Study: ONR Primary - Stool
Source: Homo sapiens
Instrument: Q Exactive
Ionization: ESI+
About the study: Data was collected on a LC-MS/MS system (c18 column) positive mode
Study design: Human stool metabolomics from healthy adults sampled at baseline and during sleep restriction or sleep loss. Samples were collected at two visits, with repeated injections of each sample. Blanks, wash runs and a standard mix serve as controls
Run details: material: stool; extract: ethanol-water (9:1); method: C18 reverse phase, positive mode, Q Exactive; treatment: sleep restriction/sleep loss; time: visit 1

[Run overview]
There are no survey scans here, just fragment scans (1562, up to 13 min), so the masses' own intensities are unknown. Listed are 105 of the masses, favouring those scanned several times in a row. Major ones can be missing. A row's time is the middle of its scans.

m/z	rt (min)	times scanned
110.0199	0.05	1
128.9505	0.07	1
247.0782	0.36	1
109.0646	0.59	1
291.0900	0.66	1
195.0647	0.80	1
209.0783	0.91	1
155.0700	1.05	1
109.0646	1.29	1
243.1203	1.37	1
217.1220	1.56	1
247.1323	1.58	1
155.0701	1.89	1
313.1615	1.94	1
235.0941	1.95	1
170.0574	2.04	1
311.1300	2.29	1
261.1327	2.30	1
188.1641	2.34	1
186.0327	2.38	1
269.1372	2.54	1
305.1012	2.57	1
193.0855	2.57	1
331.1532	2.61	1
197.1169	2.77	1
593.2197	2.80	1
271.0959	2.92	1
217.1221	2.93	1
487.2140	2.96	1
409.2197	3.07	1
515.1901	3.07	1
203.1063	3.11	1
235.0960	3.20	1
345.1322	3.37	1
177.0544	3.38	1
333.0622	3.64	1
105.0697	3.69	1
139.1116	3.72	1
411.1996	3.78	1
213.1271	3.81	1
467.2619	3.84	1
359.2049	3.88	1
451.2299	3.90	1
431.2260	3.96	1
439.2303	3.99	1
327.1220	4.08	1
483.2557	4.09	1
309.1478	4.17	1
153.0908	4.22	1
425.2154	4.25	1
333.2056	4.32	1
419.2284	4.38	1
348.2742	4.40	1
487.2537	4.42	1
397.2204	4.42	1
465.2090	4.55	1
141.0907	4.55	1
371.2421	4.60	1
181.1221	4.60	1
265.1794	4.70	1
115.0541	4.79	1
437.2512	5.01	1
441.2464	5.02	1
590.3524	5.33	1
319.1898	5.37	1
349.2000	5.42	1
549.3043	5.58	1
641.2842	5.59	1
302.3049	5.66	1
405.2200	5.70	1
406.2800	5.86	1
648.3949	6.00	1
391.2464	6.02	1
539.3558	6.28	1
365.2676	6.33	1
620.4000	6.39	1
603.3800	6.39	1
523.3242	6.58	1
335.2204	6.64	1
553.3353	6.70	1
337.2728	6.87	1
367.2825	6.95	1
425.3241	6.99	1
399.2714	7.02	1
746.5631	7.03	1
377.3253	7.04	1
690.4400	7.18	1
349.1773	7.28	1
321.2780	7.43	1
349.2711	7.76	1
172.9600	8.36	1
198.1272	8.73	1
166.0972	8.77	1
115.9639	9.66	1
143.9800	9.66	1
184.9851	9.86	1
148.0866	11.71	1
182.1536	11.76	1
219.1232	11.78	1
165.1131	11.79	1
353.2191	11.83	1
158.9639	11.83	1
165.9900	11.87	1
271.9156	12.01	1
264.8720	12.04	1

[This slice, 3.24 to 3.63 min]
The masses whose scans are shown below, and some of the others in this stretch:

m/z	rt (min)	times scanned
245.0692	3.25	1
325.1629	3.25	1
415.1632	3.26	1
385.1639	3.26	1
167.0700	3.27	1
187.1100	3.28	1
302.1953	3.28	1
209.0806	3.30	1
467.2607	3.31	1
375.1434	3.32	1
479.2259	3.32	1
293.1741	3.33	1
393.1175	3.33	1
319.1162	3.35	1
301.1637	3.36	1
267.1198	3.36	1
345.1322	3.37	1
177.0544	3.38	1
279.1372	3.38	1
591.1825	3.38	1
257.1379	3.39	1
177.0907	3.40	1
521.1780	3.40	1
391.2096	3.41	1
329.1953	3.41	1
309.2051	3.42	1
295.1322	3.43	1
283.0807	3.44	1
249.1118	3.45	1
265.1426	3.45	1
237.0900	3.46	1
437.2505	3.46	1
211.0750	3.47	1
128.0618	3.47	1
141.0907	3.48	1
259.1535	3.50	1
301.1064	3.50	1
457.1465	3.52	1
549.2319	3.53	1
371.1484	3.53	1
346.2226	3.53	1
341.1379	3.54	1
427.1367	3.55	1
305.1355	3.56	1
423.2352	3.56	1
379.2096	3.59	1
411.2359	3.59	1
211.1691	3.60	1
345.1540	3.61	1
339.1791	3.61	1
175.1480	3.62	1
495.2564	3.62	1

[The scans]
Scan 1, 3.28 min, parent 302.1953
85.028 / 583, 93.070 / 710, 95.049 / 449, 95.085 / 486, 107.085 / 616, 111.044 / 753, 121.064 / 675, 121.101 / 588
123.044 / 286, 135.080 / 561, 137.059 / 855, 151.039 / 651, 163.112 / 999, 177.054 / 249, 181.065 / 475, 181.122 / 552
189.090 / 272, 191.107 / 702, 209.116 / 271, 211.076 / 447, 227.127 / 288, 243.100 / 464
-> Best ion formula, uncertain: C15H28NO5+.
Fragment ions:
m/z 85.028 C4H5O2+
m/z 93.070 C7H9+
m/z 95.049 C6H7O+
m/z 95.085 C7H11+
m/z 107.085 C8H11+
m/z 111.044 C6H7O2+
m/z 121.064 C8H9O+
m/z 123.044 C7H7O2+
m/z 137.059 C8H9O2+
m/z 151.039 C8H7O3+
m/z 163.112 C11H15O+
m/z 181.122 C11H17O2+
m/z 189.090 C12H13O2+
m/z 191.107 C12H15O2+
m/z 209.116 C12H17O3+

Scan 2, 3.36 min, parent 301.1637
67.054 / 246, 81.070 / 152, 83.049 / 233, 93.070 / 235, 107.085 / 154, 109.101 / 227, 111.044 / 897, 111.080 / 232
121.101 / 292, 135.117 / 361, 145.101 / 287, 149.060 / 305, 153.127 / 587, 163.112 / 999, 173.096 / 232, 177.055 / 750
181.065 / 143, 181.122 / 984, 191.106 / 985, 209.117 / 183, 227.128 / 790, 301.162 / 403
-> Best ion formula, uncertain: C15H25O6+.
Fragment ions:
m/z 67.054 C5H7+
m/z 81.070 C6H9+
m/z 83.049 C5H7O+
m/z 93.070 C7H9+
m/z 107.085 C8H11+
m/z 109.101 C8H13+
m/z 111.044 C6H7O2+
m/z 111.080 C7H11O+
m/z 135.117 C10H15+
m/z 145.101 C11H13+
m/z 149.060 C9H9O2+
m/z 153.127 C10H17O+
m/z 163.112 C11H15O+
m/z 173.096 C12H13O+
m/z 181.122 C11H17O2+
m/z 191.106 C12H15O2+
m/z 209.117 C12H17O3+ loss of C3H8O3
m/z 227.128 C12H19O4+ loss of C3H6O2
m/z 301.162 C15H25O6+ precursor

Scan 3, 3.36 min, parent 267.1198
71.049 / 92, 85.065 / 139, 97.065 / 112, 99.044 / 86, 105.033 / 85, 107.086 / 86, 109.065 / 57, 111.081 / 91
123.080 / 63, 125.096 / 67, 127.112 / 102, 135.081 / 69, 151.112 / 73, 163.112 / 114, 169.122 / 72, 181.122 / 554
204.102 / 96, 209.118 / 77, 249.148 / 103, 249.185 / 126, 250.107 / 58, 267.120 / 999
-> C12H20NaO5+; most likely C12H20O5 as [M+Na]+. No structure assigned. A better scan would help confirm this.
Fragment ions:
m/z 71.049 C4H7O+
m/z 85.065 C5H9O+
m/z 97.065 C6H9O+
m/z 99.044 C5H7O2+
m/z 105.033 C7H5O+
m/z 107.086 C8H11+
m/z 109.065 C7H9O+
m/z 111.081 C7H11O+
m/z 127.112 C8H15O+
m/z 151.112 C10H15O+
m/z 163.112 C11H15O+
m/z 169.122 C10H17O2+ loss of C2H3NaO3
m/z 181.122 C11H17O2+ loss of CH3NaO3
m/z 209.118 C12H17O3+
m/z 267.120 C12H20NaO5+ precursor

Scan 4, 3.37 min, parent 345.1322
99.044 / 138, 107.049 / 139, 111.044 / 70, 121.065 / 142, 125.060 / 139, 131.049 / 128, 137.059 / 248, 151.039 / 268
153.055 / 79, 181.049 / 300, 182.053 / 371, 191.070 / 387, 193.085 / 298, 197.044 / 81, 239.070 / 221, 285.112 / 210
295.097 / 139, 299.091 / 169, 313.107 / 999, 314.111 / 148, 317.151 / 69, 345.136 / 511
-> Losses from the precursor: CH4O to 313.107, C2H6O to 299.091, C2H4O2 to 285.112. Low-mass fragments fit 153.055 C8H9O3+, 125.060 C7H9O2+, 121.065 C8H9O+, 111.044 C6H7O2+, 107.049 C7H7O+, 99.044 C5H7O2+. Formula: undetermined. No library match.

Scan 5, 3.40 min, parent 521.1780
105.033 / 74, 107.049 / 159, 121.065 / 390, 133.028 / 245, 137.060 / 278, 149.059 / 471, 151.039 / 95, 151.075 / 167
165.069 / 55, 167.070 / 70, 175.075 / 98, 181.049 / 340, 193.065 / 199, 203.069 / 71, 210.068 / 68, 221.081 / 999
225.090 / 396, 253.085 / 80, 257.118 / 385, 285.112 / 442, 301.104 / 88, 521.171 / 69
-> Low-mass fragments fit 137.060 C8H9O2+, 121.065 C8H9O+, 107.049 C7H7O+. Formula: undetermined. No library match.

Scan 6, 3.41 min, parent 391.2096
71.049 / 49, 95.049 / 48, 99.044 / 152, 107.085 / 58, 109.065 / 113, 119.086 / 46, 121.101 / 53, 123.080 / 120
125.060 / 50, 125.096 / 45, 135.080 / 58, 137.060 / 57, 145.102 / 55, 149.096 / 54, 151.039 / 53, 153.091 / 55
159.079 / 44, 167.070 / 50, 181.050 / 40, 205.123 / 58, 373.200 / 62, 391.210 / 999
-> Best ion formula, uncertain: C20H32NaO6+. A better scan would help confirm this.
Fragment ions:
m/z 71.049 C4H7O+
m/z 95.049 C6H7O+
m/z 99.044 C5H7O2+
m/z 107.085 C8H11+
m/z 109.065 C7H9O+
m/z 119.086 C9H11+
m/z 125.060 C7H9O2+
m/z 137.060 C8H9O2+
m/z 145.102 C11H13+
m/z 149.096 C10H13O+
m/z 151.039 C8H7O3+
m/z 153.091 C9H13O2+
m/z 167.070 C9H11O3+
m/z 181.050 C9H9O4+
m/z 205.123 C13H17O2+
m/z 391.210 C20H32NaO6+ precursor

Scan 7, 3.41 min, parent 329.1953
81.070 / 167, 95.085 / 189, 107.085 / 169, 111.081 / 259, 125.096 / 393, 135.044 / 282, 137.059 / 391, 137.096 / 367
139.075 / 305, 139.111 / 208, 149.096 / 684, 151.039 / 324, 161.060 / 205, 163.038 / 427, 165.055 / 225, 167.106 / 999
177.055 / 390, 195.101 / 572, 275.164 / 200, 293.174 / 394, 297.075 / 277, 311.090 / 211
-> Best ion formula, uncertain: C17H29O6+.
Fragment ions:
m/z 81.070 C6H9+
m/z 95.085 C7H11+
m/z 107.085 C8H11+
m/z 111.081 C7H11O+
m/z 135.044 C8H7O2+
m/z 137.059 C8H9O2+
m/z 137.096 C9H13O+
m/z 139.075 C8H11O2+
m/z 139.111 C9H15O+
m/z 149.096 C10H13O+
m/z 151.039 C8H7O3+
m/z 161.060 C10H9O2+
m/z 163.038 C9H7O3+
m/z 165.055 C9H9O3+
m/z 167.106 C10H15O2+
m/z 177.055 C10H9O3+
m/z 195.101 C11H15O3+
m/z 275.164 C17H23O3+ loss of 3 H2O
m/z 293.174 C17H25O4+ loss of 2 H2O

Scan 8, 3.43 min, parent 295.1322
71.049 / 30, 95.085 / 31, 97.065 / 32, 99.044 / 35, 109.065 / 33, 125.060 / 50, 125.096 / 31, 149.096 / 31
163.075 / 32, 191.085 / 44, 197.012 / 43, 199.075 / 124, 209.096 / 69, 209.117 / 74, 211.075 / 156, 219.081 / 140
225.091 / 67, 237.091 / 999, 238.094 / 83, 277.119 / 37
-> Composition C19H19O3+; not identified further.
Fragment ions:
m/z 125.060 C7H9O2+
m/z 191.085 C15H11+
m/z 199.075 C13H11O2+ loss of C6H8O
m/z 209.096 C15H13O+ loss of C4H6O2
m/z 211.075 C14H11O2+ loss of C5H8O
m/z 219.081 C16H11O+ loss of C3H8O2
m/z 225.091 C15H13O2+ loss of C4H6O
m/z 237.091 C16H13O2+ loss of C3H6O

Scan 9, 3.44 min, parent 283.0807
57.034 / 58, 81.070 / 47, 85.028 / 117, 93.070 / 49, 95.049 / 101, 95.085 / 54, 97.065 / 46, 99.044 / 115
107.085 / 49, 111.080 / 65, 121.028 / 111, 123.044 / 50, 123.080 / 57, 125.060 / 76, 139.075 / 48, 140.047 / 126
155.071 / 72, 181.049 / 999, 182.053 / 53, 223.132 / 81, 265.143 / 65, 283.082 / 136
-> C13H15O7+; most likely C13H14O7 as [M+H]+. No structure assigned.
Structure candidates for C13H14O7 [M+H]+, most likely first:
COc1cc(C(=O)OC2COC(=O)C2)cc(OC)c1O (in silico) 0.19
other 0.81
Fragment ions:
m/z 57.034 C3H5O+
m/z 81.070 C6H9+
m/z 85.028 C4H5O2+
m/z 93.070 C7H9+
m/z 95.049 C6H7O+
m/z 95.085 C7H11+
m/z 97.065 C6H9O+
m/z 99.044 C5H7O2+
m/z 107.085 C8H11+
m/z 111.080 C7H11O+
m/z 121.028 C7H5O2+
m/z 123.044 C7H7O2+
m/z 125.060 C7H9O2+
m/z 139.075 C8H11O2+
m/z 140.047 C7H8O3+•
m/z 155.071 C8H11O3+
m/z 181.049 C9H9O4+
m/z 283.082 C13H15O7+ precursor

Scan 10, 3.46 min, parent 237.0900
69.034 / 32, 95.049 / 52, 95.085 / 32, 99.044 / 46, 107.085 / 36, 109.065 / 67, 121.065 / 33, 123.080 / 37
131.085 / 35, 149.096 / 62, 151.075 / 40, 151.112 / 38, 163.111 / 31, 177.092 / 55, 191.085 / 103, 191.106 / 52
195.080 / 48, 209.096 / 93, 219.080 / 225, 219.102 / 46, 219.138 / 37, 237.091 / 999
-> Composition C16H13O2+; not identified further.

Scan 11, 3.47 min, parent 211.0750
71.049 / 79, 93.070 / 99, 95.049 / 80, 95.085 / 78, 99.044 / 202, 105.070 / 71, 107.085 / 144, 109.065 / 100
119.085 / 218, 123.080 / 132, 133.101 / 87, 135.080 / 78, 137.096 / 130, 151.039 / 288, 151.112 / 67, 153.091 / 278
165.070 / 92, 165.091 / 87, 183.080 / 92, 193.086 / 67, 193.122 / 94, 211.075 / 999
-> Best ion formula, uncertain: C14H11O2+.

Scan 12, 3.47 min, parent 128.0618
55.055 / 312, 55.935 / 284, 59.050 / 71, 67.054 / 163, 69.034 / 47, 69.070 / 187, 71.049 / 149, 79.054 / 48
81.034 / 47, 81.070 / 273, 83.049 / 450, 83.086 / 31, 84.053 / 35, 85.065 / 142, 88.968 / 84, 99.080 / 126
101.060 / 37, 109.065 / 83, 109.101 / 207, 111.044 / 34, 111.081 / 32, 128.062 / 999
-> Reads as inorganic or metal-containing ion. A better scan would help confirm this.

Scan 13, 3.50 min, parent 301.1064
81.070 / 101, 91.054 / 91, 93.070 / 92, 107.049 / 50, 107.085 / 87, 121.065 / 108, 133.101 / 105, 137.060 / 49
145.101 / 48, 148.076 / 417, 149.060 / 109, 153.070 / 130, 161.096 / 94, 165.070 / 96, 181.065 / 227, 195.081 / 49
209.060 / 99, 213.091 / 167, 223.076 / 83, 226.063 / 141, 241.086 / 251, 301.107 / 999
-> Best ion formula, uncertain: C17H17O5+.
Fragment ions:
m/z 81.070 C6H9+
m/z 91.054 C7H7+
m/z 93.070 C7H9+
m/z 107.049 C7H7O+
m/z 107.085 C8H11+
m/z 121.065 C8H9O+
m/z 133.101 C10H13+
m/z 137.060 C8H9O2+
m/z 145.101 C11H13+
m/z 149.060 C9H9O2+
m/z 153.070 C12H9+
m/z 161.096 C11H13O+
m/z 165.070 C13H9+
m/z 181.065 C13H9O+
m/z 195.081 C14H11O+
m/z 209.060 C14H9O2+ loss of C3H8O3
m/z 213.091 C14H13O2+ loss of C3H4O3
m/z 223.076 C15H11O2+ loss of C2H6O3
m/z 226.063 C14H10O3+•
m/z 241.086 C15H13O3+ loss of C2H4O2
m/z 301.107 C17H17O5+ precursor

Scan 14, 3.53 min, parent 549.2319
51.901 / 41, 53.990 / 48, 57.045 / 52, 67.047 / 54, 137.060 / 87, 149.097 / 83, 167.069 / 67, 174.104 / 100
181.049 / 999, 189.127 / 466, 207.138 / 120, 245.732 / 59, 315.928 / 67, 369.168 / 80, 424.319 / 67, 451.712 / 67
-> Composition C28H37O11+; not identified further.
Structure candidates for C28H36O11 [M+H]+, most likely first:
CC1=CC(=O)CC(C)(C)C1(O)C=CC(C)OC1OC(COC(=O)C=Cc2ccc(O)c(O)c2)C(O)C(O)C1O 0.35
other 0.65
Fragment ions:
m/z 137.060 C8H9O2+
m/z 149.097 C10H13O+
m/z 181.049 C9H9O4+
m/z 189.127 C13H17O+
m/z 207.138 C13H19O2+
m/z 369.168 C22H25O5+

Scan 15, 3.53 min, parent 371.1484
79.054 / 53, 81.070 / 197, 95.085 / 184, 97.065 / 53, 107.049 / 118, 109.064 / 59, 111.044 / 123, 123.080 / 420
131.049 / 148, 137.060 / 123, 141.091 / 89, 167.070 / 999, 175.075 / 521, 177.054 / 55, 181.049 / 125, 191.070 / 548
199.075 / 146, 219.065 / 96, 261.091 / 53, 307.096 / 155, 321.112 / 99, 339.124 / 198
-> Best ion formula, uncertain: C21H23O6+.
Fragment ions:
m/z 79.054 C6H7+
m/z 81.070 C6H9+
m/z 95.085 C7H11+
m/z 97.065 C6H9O+
m/z 107.049 C7H7O+
m/z 109.064 C7H9O+
m/z 111.044 C6H7O2+
m/z 131.049 C9H7O+
m/z 137.060 C8H9O2+
m/z 141.091 C8H13O2+
m/z 167.070 C9H11O3+
m/z 175.075 C11H11O2+
m/z 177.054 C10H9O3+
m/z 181.049 C9H9O4+
m/z 191.070 C11H11O3+
m/z 199.075 C13H11O2+
m/z 219.065 C12H11O4+
m/z 261.091 C18H13O2+
m/z 307.096 C19H15O4+
m/z 321.112 C20H17O4+

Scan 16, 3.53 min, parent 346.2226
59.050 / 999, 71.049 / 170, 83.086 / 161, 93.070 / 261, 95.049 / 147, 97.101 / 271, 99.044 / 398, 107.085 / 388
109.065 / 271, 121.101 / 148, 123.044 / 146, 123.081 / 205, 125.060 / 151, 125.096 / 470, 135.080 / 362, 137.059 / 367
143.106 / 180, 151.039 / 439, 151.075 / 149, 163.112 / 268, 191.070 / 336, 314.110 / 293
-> Best ion formula, uncertain: C17H32NO6+. A better scan would help confirm this.
Fragment ions:
m/z 59.050 C3H7O+
m/z 71.049 C4H7O+
m/z 83.086 C6H11+
m/z 93.070 C7H9+
m/z 95.049 C6H7O+
m/z 97.101 C7H13+
m/z 99.044 C5H7O2+
m/z 107.085 C8H11+
m/z 109.065 C7H9O+
m/z 123.044 C7H7O2+
m/z 125.060 C7H9O2+
m/z 137.059 C8H9O2+
m/z 143.106 C8H15O2+
m/z 151.039 C8H7O3+
m/z 151.075 C9H11O2+
m/z 163.112 C11H15O+

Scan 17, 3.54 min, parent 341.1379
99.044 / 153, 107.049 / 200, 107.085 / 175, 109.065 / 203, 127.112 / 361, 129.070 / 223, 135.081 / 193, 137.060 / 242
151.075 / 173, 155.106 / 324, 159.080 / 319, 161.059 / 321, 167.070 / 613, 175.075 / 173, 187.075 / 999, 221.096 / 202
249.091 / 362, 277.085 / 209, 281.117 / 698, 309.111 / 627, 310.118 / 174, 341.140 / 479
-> Composition C20H21O5+; not identified further.
Fragment ions:
m/z 99.044 C5H7O2+
m/z 107.049 C7H7O+
m/z 107.085 C8H11+
m/z 109.065 C7H9O+
m/z 127.112 C8H15O+
m/z 129.070 C10H9+
m/z 137.060 C8H9O2+
m/z 151.075 C9H11O2+
m/z 155.106 C9H15O2+
m/z 159.080 C11H11O+
m/z 161.059 C10H9O2+
m/z 167.070 C9H11O3+
m/z 175.075 C11H11O2+
m/z 187.075 C12H11O2+
m/z 221.096 C16H13O+
m/z 249.091 C17H13O2+ loss of C3H8O3
m/z 277.085 C18H13O3+
m/z 281.117 C18H17O3+ loss of C2H4O2
m/z 309.111 C19H17O4+ loss of CH4O
m/z 341.140 C20H21O5+ precursor

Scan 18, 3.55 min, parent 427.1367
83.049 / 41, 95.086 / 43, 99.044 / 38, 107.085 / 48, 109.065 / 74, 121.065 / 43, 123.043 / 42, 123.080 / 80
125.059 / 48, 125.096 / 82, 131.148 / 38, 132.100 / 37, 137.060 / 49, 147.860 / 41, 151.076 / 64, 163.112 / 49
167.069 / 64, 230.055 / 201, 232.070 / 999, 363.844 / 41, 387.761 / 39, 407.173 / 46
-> Low-mass fragments fit 151.076 C9H11O2+, 109.065 C7H9O+. Formula: undetermined. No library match.

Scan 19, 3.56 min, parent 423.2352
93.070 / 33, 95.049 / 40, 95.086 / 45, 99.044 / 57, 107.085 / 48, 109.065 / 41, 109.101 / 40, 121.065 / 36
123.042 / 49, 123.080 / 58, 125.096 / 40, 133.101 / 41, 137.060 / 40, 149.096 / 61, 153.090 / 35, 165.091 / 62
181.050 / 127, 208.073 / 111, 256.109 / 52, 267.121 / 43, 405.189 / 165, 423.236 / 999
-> Low-mass fragments fit 149.096 C10H13O+, 133.101 C10H13+, 121.065 C8H9O+, 109.101 C8H13+, 109.065 C7H9O+, 107.085 C8H11+, 99.044 C5H7O2+, 95.086 C7H11+, 95.049 C6H7O+, 93.070 C7H9+. Formula: undetermined. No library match.

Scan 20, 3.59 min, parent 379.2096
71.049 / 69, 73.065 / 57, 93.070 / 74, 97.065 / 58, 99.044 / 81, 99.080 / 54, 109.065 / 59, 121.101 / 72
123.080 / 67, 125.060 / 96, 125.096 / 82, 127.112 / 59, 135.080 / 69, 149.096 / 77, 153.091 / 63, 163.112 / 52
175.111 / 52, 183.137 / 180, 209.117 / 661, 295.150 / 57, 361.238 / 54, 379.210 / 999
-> Ranked ion formulas (unconfirmed): C21H31O6+, score 0.72. Assuming C21H31O6+: fragments: 209.117 C12H17O3+, 183.137 C11H19O2+, 175.111 C12H15O+, 163.112 C11H15O+, 153.091 C9H13O2+, 149.096 C10H13O+, 127.112 C8H15O+, 125.060 C7H9O2+, 109.065 C7H9O+, 99.080 C6H11O+, 99.044 C5H7O2+, 97.065 C6H9O+, 93.070 C7H9+, 73.065 C4H9O+, 71.049 C4H7O+. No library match.

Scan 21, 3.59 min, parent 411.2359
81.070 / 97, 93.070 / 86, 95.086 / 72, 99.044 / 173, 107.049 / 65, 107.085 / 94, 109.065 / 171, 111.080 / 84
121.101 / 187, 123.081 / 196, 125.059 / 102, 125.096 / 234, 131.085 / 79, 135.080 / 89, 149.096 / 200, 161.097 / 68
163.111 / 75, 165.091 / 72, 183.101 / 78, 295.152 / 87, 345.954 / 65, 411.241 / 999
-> Ranked ion formulas (unconfirmed): C22H35O7+, score 0.64. Assuming C22H35O7+: fragments: 183.101 C10H15O3+, 165.091 C10H13O2+, 163.111 C11H15O+, 161.097 C11H13O+, 149.096 C10H13O+, 131.085 C10H11+, 125.059 C7H9O2+, 111.080 C7H11O+, 109.065 C7H9O+, 107.085 C8H11+, 107.049 C7H7O+, 99.044 C5H7O2+, 95.086 C7H11+, 93.070 C7H9+, 81.070 C6H9+. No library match.

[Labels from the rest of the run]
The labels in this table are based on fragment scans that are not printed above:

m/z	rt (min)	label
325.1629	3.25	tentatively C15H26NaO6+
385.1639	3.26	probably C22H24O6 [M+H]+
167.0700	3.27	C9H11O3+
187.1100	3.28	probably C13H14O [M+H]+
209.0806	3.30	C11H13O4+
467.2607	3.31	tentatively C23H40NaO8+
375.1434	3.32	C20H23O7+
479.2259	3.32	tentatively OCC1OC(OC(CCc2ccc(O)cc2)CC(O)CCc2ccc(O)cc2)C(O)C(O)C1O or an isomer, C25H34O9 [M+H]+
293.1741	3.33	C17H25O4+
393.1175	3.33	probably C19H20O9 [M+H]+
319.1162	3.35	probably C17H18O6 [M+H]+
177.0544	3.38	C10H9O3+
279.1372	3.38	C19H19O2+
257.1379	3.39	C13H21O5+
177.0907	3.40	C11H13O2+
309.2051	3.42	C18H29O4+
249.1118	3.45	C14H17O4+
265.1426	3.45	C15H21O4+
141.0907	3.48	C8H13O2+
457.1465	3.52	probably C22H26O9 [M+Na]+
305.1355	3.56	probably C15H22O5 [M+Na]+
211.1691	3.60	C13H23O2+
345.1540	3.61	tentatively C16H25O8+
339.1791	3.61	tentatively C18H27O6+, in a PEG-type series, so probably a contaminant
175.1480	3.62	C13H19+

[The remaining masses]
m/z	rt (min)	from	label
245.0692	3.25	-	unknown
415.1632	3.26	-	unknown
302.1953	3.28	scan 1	tentatively C15H28NO5+
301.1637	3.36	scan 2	tentatively C15H25O6+
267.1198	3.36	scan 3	probably C12H20O5 [M+Na]+
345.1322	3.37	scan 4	unknown
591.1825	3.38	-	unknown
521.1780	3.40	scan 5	unknown
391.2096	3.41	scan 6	tentatively C20H32NaO6+
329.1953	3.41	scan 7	tentatively C17H29O6+
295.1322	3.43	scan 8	C19H19O3+
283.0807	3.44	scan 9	probably C13H14O7 [M+H]+
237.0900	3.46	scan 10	probably C16H13O2+
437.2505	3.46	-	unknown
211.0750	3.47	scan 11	tentatively C14H11O2+
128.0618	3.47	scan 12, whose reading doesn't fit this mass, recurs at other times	unknown (perhaps background, or a peak's tail)
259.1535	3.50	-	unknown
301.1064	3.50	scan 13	tentatively C17H17O5+
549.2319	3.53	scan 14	C28H37O11+
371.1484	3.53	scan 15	tentatively C21H23O6+
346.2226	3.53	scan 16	tentatively C17H32NO6+
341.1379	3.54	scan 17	C20H21O5+
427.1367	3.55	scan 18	unknown
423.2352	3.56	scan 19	unknown
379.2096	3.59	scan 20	unknown
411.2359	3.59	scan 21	unknown
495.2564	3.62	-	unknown